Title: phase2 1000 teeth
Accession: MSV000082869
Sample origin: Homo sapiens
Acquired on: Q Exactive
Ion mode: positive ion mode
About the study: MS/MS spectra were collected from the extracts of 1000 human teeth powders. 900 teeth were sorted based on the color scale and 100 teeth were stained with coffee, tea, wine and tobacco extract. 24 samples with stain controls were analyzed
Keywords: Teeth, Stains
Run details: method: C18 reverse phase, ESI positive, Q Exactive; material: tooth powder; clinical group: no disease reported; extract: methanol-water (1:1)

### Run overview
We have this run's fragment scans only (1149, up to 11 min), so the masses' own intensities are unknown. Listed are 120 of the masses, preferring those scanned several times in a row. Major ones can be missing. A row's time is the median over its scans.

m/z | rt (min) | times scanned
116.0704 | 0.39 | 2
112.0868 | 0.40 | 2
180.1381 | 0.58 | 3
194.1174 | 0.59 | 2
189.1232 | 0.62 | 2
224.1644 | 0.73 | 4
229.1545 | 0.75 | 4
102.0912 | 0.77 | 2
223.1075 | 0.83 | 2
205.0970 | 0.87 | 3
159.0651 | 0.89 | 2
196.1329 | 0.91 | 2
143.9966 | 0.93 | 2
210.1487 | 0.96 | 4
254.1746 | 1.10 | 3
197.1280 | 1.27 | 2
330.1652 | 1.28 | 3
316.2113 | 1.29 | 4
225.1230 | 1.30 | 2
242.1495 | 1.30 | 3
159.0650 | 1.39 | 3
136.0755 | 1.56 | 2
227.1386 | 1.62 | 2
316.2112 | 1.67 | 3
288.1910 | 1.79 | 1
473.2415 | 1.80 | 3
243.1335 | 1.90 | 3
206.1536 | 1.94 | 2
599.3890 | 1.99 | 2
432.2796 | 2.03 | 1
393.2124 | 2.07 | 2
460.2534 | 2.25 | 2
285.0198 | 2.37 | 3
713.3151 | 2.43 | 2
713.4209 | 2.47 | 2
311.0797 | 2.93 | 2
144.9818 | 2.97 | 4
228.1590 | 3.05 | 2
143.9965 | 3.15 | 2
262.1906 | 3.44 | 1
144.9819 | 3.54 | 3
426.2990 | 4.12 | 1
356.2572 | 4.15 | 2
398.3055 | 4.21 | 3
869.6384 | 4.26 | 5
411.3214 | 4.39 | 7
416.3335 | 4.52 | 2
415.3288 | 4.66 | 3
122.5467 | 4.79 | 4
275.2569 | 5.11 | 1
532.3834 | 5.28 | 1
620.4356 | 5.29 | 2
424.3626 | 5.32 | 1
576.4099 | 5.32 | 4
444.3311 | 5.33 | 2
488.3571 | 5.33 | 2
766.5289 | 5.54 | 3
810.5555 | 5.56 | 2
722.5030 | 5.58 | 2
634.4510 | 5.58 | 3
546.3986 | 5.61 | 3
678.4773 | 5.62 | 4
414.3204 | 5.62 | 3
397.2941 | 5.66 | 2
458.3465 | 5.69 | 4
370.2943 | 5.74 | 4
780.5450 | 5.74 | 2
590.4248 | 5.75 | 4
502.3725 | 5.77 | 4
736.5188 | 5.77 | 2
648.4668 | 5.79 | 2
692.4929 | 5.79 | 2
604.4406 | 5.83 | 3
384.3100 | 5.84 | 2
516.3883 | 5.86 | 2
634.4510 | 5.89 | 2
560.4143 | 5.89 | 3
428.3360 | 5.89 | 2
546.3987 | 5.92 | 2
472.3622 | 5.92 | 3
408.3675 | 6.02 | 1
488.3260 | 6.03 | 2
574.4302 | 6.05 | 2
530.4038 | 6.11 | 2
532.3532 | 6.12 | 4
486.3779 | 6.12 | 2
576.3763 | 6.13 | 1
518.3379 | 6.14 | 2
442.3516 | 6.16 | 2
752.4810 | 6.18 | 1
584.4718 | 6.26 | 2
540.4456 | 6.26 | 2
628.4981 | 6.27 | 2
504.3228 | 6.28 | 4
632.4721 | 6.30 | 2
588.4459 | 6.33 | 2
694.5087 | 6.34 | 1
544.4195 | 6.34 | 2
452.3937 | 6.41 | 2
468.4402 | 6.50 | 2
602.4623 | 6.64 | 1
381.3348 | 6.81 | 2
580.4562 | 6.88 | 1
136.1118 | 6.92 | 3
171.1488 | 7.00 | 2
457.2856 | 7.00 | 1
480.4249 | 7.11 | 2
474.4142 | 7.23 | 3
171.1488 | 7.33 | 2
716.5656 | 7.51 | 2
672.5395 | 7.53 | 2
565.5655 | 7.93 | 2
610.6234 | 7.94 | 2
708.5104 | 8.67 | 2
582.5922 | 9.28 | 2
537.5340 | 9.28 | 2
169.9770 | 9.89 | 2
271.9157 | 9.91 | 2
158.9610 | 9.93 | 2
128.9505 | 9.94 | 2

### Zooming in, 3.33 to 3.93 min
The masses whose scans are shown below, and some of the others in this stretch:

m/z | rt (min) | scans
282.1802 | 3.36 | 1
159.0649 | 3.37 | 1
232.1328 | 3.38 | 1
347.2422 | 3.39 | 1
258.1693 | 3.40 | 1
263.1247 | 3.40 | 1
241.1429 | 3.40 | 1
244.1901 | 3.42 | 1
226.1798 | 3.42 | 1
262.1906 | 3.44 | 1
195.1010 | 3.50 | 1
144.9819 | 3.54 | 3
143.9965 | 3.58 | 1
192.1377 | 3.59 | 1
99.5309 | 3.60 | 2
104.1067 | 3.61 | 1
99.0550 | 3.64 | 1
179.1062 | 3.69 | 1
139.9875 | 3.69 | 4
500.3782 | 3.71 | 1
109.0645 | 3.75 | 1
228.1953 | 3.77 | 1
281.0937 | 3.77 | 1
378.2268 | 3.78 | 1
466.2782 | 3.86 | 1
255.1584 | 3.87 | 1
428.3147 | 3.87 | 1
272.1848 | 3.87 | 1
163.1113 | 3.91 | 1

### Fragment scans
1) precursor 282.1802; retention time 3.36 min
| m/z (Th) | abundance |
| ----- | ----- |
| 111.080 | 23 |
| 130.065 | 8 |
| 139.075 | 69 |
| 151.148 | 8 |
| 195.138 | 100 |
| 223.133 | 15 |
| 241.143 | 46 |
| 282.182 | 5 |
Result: Assigned ions: 195.138 C12H19O2+, 139.075 C8H11O2+, 111.080 C7H11O+. Formula C14H23N3O3 ([M+H]+), rings plus double bonds: 5. No structure assigned.

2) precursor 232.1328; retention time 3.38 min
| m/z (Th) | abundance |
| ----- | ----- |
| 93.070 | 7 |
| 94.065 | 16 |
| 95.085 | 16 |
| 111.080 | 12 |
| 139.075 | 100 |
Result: C14H18NO2+; most likely C14H17NO2 as [M+H]+. No structure assigned.
Possible structures for C14H17NO2 [M+H]+ (probability):
13% 6-ethyl-N-phenyl-3,4-dihydro-2H-pyran-5-carboxamide, CCC1=C(C(=O)Nc2ccccc2)CCCO1
10% O=C(CC1CCCCC1=O)Nc1ccccc1 (in silico)
77% not listed

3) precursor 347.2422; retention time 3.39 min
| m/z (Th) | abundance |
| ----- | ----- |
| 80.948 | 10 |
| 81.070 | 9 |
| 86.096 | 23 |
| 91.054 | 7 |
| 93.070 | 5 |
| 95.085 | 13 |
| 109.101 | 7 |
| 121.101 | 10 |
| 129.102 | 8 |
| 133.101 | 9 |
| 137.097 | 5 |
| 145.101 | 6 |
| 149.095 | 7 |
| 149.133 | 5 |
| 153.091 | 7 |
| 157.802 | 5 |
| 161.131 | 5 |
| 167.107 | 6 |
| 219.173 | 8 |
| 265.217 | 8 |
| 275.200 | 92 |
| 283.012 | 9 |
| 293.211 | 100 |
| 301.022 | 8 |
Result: Losses from the precursor: 3 H2O to 293.211. Low-mass fragments fit 133.101 C10H13+, 121.101 C9H13+, 95.085 C7H11+, 86.096 C5H12N+, 81.070 C6H9+.

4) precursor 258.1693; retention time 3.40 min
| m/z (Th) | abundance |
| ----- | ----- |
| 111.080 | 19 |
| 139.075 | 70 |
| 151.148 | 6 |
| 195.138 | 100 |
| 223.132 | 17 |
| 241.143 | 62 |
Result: Ion formula C13H24NO4+; adduct and structure open.

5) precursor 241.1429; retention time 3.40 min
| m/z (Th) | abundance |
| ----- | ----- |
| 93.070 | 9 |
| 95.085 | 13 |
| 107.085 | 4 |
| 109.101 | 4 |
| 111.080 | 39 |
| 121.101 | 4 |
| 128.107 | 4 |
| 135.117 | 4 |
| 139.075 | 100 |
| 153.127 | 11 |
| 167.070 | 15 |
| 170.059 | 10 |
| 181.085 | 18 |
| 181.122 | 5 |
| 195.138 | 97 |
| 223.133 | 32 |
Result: Fragments: 195.138 C12H19O2+, 139.075 C8H11O2+. Ion formula C13H21O4+; adduct and structure open.

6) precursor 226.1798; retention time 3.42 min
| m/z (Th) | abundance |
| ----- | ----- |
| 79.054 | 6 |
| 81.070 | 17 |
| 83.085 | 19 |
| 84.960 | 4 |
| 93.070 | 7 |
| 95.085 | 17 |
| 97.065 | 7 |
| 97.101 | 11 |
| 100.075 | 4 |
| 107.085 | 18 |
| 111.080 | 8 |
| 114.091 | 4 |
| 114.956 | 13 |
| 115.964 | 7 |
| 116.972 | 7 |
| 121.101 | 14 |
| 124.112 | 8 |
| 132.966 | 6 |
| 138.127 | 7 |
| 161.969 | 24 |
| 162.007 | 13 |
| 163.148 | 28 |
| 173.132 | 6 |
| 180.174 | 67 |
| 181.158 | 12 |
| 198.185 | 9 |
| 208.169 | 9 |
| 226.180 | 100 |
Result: Ion formula C13H24NO2+; adduct and structure open.

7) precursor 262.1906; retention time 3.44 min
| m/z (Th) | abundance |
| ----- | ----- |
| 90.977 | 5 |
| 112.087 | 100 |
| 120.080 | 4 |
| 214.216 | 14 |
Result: Low-mass fragments fit 112.087 C5H10N3+. Candidate ion formulas, none certain: C15H24N3O+ 0.36.

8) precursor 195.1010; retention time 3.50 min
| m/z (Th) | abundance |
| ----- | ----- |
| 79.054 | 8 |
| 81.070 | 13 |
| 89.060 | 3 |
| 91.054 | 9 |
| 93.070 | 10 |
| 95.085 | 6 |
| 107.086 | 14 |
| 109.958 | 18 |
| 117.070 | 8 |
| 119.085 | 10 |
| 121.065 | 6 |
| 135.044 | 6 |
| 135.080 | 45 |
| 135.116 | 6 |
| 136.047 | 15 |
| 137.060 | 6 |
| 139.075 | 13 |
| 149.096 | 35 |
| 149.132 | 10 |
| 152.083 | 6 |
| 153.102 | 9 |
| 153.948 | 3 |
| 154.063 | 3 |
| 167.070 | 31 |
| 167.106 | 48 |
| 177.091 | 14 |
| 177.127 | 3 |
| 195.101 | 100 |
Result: C11H15O3+; most likely C11H14O3 as [M+H]+. No structure assigned.

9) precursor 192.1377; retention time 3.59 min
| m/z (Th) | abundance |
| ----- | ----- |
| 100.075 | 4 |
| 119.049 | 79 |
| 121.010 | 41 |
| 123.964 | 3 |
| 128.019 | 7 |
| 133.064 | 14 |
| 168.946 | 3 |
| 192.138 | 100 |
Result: Ion formula C12H18NO+; adduct and structure open.

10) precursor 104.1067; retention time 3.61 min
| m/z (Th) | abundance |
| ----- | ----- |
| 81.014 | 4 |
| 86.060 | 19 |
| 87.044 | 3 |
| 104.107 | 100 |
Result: Best ion formula, uncertain: C5H14NO+.

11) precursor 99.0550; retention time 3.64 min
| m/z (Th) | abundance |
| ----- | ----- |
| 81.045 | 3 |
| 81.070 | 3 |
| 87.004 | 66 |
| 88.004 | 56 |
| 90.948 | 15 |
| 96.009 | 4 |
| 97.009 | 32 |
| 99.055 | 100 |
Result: Ion formula C4H7N2O+; adduct and structure open. A better scan would help confirm this. Some main peaks are unassigned, so the spectrum may be mixed.

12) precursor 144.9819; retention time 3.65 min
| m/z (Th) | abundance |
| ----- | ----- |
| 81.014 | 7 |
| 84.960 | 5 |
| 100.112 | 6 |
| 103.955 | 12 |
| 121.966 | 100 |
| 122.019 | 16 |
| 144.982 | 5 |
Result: Likely inorganic or metal-containing ion.

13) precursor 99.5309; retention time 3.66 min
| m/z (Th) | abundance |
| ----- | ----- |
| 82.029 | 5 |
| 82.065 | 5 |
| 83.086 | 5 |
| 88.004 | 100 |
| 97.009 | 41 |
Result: No annotation.

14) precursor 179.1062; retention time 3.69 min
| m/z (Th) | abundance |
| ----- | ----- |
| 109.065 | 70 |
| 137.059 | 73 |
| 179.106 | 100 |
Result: Peaks explained: 137.059 C8H9O2+, 109.065 C7H9O+. Ion formula C11H15O2+; adduct and structure open.

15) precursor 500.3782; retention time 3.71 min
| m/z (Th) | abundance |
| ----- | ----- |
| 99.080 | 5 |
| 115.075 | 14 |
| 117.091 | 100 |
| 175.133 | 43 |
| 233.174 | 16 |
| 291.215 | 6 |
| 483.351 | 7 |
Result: Likely PPG (8), CC(O)COC(C)COC(C)COC(C)COC(C)COC(C)COC(C)COC(C)CO (C24H50O9, [M+NH4]+).
Possible structures for C24H50O9 [M+NH4]+ (probability):
77% PPG (8), CC(O)COC(C)COC(C)COC(C)COC(C)COC(C)COC(C)COC(C)CO
5% OCCCOCCCOCCCOCCCOCCCOCCCOCCCOCCCO
4% CC(O)COC(C)COC(C)COC(C)COCC(C)OCC(C)OCC(C)OCC(C)O
14% not listed

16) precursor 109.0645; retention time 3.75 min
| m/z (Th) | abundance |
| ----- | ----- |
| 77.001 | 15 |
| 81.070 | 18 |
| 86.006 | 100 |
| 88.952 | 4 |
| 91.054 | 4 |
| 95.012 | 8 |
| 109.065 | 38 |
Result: Losses from the precursor: CO to 81.070. C7H9O+; most likely C7H8O as [M+H]+. No structure assigned.

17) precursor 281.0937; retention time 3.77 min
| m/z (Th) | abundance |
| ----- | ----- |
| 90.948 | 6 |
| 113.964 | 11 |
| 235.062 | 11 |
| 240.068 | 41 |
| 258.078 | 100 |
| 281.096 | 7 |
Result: Reads as iron adduct ion (FeC12H21N2O2+).

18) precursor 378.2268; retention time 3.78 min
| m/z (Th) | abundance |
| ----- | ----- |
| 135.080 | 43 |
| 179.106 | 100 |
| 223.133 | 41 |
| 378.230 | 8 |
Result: Fragments: 179.106 C11H15O2+, 135.080 C9H11O+. Likely CC(C)(c1ccc(OCCO)cc1)c1ccc(OCCOCCO)cc1 (C21H28O5, [M+NH4]+).
Possible structures for C21H28O5 [M+NH4]+ (probability):
81% CC(C)(c1ccc(OCCO)cc1)c1ccc(OCCOCCO)cc1
19% not listed

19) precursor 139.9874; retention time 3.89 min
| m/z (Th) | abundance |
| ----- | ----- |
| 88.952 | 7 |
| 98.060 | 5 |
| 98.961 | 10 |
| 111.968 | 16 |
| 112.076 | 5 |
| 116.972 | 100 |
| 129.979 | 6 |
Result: Likely inorganic or metal-containing ion.

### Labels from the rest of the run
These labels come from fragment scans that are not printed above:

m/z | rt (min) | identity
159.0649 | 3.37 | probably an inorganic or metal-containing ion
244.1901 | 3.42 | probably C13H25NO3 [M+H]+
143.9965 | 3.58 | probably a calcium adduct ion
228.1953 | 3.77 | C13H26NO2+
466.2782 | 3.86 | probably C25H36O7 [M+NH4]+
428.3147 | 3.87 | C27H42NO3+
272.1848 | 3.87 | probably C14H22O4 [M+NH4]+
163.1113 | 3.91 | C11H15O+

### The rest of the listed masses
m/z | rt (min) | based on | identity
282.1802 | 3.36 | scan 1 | probably C14H23N3O3 [M+H]+
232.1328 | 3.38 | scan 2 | probably C14H17NO2 [M+H]+
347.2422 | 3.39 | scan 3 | unassigned
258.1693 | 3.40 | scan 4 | C13H24NO4+
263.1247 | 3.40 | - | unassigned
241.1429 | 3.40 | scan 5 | C13H21O4+
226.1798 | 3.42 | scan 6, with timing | probably [M+H-H2O]+ of the molecule that gives 244.1901 (C13H25NO3)
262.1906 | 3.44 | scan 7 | unassigned
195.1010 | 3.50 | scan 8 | probably C11H14O3 [M+H]+
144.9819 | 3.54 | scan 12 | probably an inorganic or metal-containing ion
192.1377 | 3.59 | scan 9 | C12H18NO+
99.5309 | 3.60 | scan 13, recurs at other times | unassigned (perhaps background, or a peak's tail)
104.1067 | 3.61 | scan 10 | tentatively C5H14NO+
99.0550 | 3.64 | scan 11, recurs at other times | probably C4H7N2O+ (the spectrum may be mixed) (perhaps background, or a peak's tail)
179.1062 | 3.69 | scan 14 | C11H15O2+
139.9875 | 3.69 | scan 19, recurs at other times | probably an inorganic or metal-containing ion (perhaps background, or a peak's tail)
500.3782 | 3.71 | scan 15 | likely PPG (8), C24H50O9 [M+NH4]+, usually a lab contaminant
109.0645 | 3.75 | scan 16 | probably C7H8O [M+H]+
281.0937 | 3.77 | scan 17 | probably an iron adduct ion
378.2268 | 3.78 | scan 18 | likely CC(C)(c1ccc(OCCO)cc1)c1ccc(OCCOCCO)cc1, C21H28O5 [M+NH4]+, usually a lab contaminant
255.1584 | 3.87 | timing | probably [M+H]+ of the molecule that gives 272.1848 (C14H22O4)

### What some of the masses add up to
- At 3.42 min, 2 masses probably come from one molecule, C13H25NO3: 244.1901 [M+H]+ and 226.1798 [M+H-H2O]+.
- At 3.87 min, 2 masses probably come from one molecule, C14H22O4: 272.1848 [M+NH4]+ and 255.1584 [M+H]+.